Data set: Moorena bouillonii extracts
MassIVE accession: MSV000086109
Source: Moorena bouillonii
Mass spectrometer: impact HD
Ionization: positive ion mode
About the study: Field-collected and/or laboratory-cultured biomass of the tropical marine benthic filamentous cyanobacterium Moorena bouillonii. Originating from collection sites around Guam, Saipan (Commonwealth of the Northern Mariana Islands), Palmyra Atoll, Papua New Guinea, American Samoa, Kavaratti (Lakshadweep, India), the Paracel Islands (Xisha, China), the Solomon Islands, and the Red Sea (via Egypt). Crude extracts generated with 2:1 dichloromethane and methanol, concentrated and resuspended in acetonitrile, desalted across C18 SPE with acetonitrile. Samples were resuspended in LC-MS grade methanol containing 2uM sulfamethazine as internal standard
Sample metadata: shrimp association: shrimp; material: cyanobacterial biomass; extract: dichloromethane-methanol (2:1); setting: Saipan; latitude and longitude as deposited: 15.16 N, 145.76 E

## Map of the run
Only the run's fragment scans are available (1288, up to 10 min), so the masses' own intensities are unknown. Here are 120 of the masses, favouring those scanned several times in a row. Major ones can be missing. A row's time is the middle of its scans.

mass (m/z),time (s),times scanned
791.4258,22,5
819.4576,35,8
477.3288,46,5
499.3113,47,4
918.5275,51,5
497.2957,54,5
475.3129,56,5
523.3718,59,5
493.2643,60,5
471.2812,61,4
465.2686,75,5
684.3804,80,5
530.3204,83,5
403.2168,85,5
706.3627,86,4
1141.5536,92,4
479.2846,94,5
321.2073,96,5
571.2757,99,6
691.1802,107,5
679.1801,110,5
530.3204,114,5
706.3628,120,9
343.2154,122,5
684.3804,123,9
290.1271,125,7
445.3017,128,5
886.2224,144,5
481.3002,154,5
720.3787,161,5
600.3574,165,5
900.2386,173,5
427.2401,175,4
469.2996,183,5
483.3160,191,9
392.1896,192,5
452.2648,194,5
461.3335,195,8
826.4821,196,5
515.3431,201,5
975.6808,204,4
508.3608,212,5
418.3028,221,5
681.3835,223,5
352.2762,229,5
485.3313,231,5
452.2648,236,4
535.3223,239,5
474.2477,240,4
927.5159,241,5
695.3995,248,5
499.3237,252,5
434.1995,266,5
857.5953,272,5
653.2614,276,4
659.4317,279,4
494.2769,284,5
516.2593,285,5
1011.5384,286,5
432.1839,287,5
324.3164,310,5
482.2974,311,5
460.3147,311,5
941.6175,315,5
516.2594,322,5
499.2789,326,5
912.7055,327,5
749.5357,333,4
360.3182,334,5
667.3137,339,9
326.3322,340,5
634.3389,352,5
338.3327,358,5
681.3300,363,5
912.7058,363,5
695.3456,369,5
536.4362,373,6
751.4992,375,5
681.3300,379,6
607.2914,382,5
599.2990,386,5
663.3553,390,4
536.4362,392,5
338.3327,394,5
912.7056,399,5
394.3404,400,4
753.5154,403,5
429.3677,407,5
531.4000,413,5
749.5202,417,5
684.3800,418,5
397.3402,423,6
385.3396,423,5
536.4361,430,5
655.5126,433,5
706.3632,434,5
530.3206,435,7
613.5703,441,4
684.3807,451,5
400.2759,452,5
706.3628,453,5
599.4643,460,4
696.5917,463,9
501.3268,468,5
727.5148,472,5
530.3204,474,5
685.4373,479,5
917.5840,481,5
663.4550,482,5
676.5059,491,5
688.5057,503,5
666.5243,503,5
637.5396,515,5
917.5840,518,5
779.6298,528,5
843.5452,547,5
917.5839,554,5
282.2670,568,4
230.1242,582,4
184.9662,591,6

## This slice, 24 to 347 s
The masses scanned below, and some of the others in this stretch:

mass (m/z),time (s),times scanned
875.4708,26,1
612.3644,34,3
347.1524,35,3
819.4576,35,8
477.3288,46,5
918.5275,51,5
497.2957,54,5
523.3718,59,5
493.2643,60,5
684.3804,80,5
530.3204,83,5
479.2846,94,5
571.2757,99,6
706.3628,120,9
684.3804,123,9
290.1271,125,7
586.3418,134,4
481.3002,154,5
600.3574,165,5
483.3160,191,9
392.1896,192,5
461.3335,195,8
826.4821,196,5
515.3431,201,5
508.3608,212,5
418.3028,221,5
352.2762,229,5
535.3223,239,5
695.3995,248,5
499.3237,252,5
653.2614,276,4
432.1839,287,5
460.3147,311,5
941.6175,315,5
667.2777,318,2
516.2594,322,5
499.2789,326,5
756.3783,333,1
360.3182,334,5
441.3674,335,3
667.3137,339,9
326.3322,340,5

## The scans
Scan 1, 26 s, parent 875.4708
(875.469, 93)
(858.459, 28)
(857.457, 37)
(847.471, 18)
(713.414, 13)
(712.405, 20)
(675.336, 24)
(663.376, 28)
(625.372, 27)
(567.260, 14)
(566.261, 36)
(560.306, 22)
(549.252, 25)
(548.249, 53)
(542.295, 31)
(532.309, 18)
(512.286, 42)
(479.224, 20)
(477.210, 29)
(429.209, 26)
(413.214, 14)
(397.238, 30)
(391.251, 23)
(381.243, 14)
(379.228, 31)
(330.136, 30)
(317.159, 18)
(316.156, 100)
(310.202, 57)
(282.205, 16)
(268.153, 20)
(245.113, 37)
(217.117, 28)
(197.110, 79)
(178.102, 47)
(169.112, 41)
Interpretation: Mass differences fit H2O to 857.457, C6H10O5 to 713.414.

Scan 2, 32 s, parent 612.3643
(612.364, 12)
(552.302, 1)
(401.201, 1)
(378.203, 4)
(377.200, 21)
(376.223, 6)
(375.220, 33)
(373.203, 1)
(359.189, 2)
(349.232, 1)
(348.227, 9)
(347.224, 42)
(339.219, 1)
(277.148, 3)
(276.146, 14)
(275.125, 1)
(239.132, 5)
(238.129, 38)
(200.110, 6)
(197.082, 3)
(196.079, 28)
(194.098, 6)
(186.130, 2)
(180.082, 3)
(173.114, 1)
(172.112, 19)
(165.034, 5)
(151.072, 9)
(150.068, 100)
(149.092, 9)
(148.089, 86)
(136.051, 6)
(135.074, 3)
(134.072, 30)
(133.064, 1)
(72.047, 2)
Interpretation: Small ions: 172.112 C12H14N+, 134.072 C7H8N3+.

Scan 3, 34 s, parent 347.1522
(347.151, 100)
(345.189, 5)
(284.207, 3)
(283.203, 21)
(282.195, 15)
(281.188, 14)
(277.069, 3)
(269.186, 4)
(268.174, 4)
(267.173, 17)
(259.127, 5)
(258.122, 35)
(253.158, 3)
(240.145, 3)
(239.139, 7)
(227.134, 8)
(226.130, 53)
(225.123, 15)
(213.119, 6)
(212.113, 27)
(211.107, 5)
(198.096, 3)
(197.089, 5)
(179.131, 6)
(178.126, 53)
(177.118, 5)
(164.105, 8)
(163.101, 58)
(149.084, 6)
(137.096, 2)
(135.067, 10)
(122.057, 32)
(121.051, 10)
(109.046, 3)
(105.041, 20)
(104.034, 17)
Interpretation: Small ions: 135.067 C6H7N4+, 121.051 C5H5N4+, 104.034 C3H6NO3+.

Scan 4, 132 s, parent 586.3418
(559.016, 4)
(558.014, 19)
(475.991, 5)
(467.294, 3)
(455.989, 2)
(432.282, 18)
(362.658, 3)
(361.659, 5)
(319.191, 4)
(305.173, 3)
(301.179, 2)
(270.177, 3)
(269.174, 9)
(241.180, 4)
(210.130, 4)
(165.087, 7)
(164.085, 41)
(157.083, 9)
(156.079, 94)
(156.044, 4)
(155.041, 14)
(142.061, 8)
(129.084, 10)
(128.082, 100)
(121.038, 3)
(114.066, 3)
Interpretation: Small ions: 142.061 C5H8N3O2+, 128.082 C5H10N3O+.

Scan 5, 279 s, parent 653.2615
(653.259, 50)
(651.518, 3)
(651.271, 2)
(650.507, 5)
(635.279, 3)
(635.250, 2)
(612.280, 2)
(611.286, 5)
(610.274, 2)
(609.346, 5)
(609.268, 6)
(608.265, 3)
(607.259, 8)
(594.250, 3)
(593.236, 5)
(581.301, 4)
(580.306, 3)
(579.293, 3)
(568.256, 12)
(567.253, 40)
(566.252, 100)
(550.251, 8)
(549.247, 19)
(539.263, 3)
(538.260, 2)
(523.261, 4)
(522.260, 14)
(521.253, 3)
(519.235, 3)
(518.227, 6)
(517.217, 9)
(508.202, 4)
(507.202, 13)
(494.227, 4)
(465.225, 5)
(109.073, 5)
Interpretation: Best formula C35H31F3N8O2 as [M+H]+; not identified further.
Fragment ions:
  465.225 C27H28F3N4+
  507.202 C28H26F3N4O2+
  517.217 C28H27F2N6O2+
  518.227 C28H27F3N7+
  522.260 C30H32N7O2+
  566.252 C34H31F3N5+
  593.236 C33H28F3N8+
  609.268 C34H32F3N8+
  653.259 precursor

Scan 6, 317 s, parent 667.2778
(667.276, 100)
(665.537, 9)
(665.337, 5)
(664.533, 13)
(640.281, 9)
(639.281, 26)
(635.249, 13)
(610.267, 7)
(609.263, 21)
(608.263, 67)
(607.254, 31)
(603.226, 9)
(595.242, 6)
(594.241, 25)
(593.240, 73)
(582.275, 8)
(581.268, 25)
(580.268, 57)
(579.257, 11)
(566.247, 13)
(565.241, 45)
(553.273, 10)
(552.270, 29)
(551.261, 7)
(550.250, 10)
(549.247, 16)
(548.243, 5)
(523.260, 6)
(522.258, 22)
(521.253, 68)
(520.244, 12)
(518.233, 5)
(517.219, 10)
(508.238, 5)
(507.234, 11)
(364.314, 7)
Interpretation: C37H39N4O8+; most likely C37H38N4O8 as [M+H]+. No structure assigned. Likely class: Tetrapyrroles and derivatives.
Fragment ions:
  517.219 C29H31N3O6+•
  518.233 C34H32NO4+
  520.244 C29H34N3O6+
  548.243 C35H34NO5+
  565.241 C30H35N3O8+•
  580.268 C36H38NO6+
  593.240 C34H33N4O6+
  607.254 C35H35N4O6+
  635.249 C36H35N4O7+
  639.281 C36H39N4O7+
  667.276 precursor

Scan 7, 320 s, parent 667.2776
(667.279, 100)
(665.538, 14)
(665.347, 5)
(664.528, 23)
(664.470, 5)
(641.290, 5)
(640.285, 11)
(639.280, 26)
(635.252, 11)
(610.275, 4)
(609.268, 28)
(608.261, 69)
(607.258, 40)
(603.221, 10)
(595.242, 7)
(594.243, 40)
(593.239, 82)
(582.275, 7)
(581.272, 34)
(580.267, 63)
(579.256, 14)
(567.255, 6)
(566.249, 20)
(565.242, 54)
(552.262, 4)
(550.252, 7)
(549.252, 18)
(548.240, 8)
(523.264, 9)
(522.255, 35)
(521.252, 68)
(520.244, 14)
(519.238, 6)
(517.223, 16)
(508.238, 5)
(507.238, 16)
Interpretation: C37H39N4O8+; most likely C37H38N4O8 as [M+H]+. No structure assigned.
Fragment ions:
  508.238 C35H30N3O+
  520.244 C29H34N3O6+
  522.255 C36H32N3O+
  565.242 C30H35N3O8+•
  593.239 C34H33N4O6+
  608.261 C35H36N4O6+•
  635.252 C36H35N4O7+
  639.280 C36H39N4O7+
  667.279 precursor

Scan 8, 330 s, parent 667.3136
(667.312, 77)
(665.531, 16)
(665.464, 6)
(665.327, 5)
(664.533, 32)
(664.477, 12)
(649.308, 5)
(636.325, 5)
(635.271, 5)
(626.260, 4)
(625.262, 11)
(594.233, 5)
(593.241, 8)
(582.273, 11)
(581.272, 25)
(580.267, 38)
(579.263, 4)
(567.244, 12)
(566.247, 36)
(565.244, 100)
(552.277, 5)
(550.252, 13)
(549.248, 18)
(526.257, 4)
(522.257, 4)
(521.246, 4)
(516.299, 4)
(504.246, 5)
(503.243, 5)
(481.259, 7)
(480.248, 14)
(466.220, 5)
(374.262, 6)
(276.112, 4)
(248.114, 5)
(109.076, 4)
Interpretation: Best ion formula, uncertain: C38H43N4O7+. This scan alone may not settle the call.
Fragment ions:
  248.114 C10H18NO6+
  276.112 C17H14N3O+
  480.248 C27H34N3O5+
  549.248 C33H33N4O4+
  565.244 C33H33N4O5+
  580.267 C34H36N4O5+•
  593.241 C34H33N4O6+
  667.312 precursor

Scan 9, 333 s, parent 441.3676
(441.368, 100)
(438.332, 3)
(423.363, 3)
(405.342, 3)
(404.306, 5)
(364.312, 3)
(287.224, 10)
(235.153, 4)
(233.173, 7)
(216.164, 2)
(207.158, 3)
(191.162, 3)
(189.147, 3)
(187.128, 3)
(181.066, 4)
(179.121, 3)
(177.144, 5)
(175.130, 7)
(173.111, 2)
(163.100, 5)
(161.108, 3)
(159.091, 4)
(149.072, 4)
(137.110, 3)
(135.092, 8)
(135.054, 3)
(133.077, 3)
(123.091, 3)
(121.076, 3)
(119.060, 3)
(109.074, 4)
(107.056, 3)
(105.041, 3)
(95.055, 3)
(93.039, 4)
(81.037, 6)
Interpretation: Small ions: 161.108 C10H13N2+, 159.091 C10H11N2+, 135.092 C8H11N2+, 121.076 C7H9N2+.

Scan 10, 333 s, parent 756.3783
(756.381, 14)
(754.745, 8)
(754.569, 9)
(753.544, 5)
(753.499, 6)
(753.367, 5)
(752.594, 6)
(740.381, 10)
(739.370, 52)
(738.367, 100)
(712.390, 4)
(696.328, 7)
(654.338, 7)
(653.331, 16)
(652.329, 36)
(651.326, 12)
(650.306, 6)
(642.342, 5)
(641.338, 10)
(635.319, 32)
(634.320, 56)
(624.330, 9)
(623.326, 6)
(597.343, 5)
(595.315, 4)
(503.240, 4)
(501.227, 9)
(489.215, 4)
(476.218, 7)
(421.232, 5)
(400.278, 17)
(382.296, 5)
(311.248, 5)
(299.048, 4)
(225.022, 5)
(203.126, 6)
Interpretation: Formula only (level 4): C43H51F2N5O3S, [M+H]+.
Fragment ions:
  203.126 C11H20FS+
  623.326 C40H45F2N2S+
  641.338 C40H47F2N2OS+
  652.329 C39H44F2N5S+
  738.367 C43H50F2N5O2S+
  739.370 C43H51F2N5O2S+•
  756.381 precursor

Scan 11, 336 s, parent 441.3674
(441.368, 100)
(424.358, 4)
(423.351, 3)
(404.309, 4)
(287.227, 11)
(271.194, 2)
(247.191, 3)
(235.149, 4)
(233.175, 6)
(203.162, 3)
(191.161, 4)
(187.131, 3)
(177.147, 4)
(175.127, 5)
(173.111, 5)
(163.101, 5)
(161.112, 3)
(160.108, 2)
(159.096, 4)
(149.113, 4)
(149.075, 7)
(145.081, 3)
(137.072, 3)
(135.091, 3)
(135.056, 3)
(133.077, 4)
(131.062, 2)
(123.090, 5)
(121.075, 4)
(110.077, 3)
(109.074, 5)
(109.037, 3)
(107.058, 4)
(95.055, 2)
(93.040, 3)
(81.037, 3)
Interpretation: Small ions: 160.108 C6H14N3O2+, 135.091 C8H11N2+.

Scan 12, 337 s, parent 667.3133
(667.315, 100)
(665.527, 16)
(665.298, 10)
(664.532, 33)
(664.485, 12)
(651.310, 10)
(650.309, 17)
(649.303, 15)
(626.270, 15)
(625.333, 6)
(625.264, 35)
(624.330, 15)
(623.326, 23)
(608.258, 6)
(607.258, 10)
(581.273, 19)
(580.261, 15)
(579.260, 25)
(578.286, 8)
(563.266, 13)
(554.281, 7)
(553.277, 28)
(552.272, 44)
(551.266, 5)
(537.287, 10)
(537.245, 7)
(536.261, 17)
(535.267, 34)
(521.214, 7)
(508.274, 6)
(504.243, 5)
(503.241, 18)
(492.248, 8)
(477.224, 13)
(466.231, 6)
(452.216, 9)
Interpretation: Best ion formula, uncertain: C38H43N4O7+. This scan alone may not settle the call.
Fragment ions:
  466.231 C35H30O+•
  477.224 C27H31N3O5+•
  492.248 C28H34N3O5+
  508.274 C36H34N3+
  521.214 C28H31N3O7+•
  535.267 C30H37N3O6+•
  536.261 C29H36N4O6+•
  537.245 C29H35N3O7+•
  551.266 C33H35N4O4+
  552.272 C30H38N3O7+
  553.277 C30H39N3O7+•
  563.266 C34H35N4O4+
  578.286 C32H40N3O7+
  579.260 C34H35N4O5+
  607.258 C37H37NO7+•
  625.264 C35H37N4O7+
  649.303 C38H41N4O6+
  650.309 C38H42N4O6+•
  667.315 precursor

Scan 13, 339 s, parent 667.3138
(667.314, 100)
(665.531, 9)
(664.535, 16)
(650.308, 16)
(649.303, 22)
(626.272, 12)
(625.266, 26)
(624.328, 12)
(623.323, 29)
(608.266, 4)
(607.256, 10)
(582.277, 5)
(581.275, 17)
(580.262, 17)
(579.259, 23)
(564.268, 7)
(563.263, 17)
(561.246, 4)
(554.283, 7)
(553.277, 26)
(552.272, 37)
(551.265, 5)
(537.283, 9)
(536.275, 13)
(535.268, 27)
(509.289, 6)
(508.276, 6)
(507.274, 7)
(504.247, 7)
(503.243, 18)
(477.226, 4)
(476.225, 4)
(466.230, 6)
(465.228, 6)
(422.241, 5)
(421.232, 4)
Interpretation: Best ion formula, uncertain: C38H43N4O7+. This scan alone may not settle the call.
Fragment ions:
  422.241 C22H34N2O6+•
  466.230 C35H30O+•
  477.226 C29H33O6+
  508.276 C36H34N3+
  536.275 C30H38N3O6+
  551.265 C33H35N4O4+
  552.272 C30H38N3O7+
  553.277 C30H39N3O7+•
  561.246 C31H35N3O7+•
  579.259 C34H35N4O5+
  581.275 C34H37N4O5+
  607.256 C35H35N4O6+
  608.266 C37H38NO7+
  623.323 C37H43N4O5+
  625.266 C35H37N4O7+
  649.303 C38H41N4O6+
  650.308 C38H42N4O6+•
  667.314 precursor

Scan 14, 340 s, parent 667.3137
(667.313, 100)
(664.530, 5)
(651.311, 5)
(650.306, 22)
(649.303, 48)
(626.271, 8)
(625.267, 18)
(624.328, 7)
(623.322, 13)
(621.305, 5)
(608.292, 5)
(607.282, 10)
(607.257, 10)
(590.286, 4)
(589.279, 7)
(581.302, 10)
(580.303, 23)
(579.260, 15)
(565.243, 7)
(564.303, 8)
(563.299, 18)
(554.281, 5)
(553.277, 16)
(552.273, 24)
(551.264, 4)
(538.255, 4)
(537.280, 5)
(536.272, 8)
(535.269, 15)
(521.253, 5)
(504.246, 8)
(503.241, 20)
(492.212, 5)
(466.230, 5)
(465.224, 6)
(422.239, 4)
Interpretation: Best ion formula, uncertain: C38H43N4O7+.
Fragment ions:
  465.224 C26H31N3O5+•
  492.212 C27H30N3O6+
  537.280 C37H35N3O+•
  538.255 C29H36N3O7+
  551.264 C33H35N4O4+
  553.277 C30H39N3O7+•
  565.243 C33H33N4O5+
  579.260 C34H35N4O5+
  581.302 C36H41N2O5+
  589.279 C36H37N4O4+
  590.286 C33H40N3O7+
  607.282 C37H39N2O6+
  623.322 C37H43N4O5+
  625.267 C35H37N4O7+
  649.303 C38H41N4O6+
  667.313 precursor

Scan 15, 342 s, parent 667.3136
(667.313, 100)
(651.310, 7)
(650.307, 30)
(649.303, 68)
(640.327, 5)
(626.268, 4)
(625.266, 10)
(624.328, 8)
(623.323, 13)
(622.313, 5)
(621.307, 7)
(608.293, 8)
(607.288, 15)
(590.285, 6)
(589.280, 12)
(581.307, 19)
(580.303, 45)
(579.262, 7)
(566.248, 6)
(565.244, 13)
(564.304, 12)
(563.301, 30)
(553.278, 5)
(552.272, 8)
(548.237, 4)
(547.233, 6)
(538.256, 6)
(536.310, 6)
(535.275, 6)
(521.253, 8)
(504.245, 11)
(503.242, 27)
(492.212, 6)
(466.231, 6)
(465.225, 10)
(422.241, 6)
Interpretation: Best ion formula, uncertain: C38H43N4O7+.
Fragment ions:
  465.225 C26H31N3O5+•
  492.212 C27H30N3O6+
  503.242 C31H35O6+
  538.256 C29H36N3O7+
  547.233 C33H31N4O4+
  565.244 C33H33N4O5+
  589.280 C36H37N4O4+
  621.307 C37H41N4O5+
  623.323 C37H43N4O5+
  625.266 C35H37N4O7+
  649.303 C38H41N4O6+
  667.313 precursor

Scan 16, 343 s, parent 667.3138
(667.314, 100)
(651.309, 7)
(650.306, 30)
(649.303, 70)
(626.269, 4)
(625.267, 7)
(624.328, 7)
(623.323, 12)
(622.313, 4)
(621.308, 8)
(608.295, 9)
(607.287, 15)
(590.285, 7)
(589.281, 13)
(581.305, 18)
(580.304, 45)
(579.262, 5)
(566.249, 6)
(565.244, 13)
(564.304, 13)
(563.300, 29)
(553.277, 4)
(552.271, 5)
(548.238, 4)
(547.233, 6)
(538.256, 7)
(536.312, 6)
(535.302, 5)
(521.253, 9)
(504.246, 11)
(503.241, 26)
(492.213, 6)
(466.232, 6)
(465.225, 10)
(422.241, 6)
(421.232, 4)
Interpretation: Best ion formula, uncertain: C38H43N4O7+.
Fragment ions:
  421.232 C22H33N2O6+
  465.225 C26H31N3O5+•
  492.213 C27H30N3O6+
  538.256 C29H36N3O7+
  547.233 C33H31N4O4+
  548.238 C30H34N3O7+
  552.271 C30H38N3O7+
  565.244 C33H33N4O5+
  589.281 C36H37N4O4+
  590.285 C33H40N3O7+
  621.308 C37H41N4O5+
  623.323 C37H43N4O5+
  625.267 C35H37N4O7+
  649.303 C38H41N4O6+
  667.314 precursor

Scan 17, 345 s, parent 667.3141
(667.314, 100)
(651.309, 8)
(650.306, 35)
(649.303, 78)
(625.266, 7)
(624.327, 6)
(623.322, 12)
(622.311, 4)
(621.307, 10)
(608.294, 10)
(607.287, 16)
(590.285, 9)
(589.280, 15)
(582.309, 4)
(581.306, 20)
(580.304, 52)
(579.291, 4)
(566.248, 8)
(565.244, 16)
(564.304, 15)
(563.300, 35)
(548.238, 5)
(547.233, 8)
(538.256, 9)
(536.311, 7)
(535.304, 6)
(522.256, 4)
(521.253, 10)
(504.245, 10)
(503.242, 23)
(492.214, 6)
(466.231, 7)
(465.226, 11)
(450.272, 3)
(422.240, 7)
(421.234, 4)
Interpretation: Best ion formula, uncertain: C38H43N4O7+.
Fragment ions:
  421.234 C22H33N2O6+
  492.214 C27H30N3O6+
  538.256 C29H36N3O7+
  547.233 C33H31N4O4+
  548.238 C30H34N3O7+
  565.244 C33H33N4O5+
  589.280 C36H37N4O4+
  590.285 C33H40N3O7+
  621.307 C37H41N4O5+
  623.322 C37H43N4O5+
  625.266 C35H37N4O7+
  649.303 C38H41N4O6+
  667.314 precursor

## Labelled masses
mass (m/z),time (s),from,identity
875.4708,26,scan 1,unassigned
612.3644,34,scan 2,unassigned
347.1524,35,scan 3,unassigned
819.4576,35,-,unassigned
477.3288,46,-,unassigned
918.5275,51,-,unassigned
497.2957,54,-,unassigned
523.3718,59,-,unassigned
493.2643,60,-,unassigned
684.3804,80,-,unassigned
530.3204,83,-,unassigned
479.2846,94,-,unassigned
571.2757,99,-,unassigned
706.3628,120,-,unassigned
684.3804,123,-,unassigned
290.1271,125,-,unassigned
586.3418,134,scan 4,unassigned
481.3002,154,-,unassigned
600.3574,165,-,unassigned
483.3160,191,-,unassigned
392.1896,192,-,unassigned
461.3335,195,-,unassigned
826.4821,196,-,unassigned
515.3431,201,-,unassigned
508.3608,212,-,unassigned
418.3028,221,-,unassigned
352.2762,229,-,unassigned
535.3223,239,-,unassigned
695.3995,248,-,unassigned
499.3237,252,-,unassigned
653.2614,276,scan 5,probably C35H31F3N8O2 [M+H]+
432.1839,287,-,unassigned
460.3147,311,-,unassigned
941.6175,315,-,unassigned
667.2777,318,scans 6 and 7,probably C37H38N4O8 [M+H]+
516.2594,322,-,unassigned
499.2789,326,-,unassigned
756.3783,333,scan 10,probably C43H51F2N5O3S [M+H]+
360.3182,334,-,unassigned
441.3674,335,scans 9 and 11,unassigned
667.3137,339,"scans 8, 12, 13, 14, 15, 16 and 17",tentatively C38H43N4O7+
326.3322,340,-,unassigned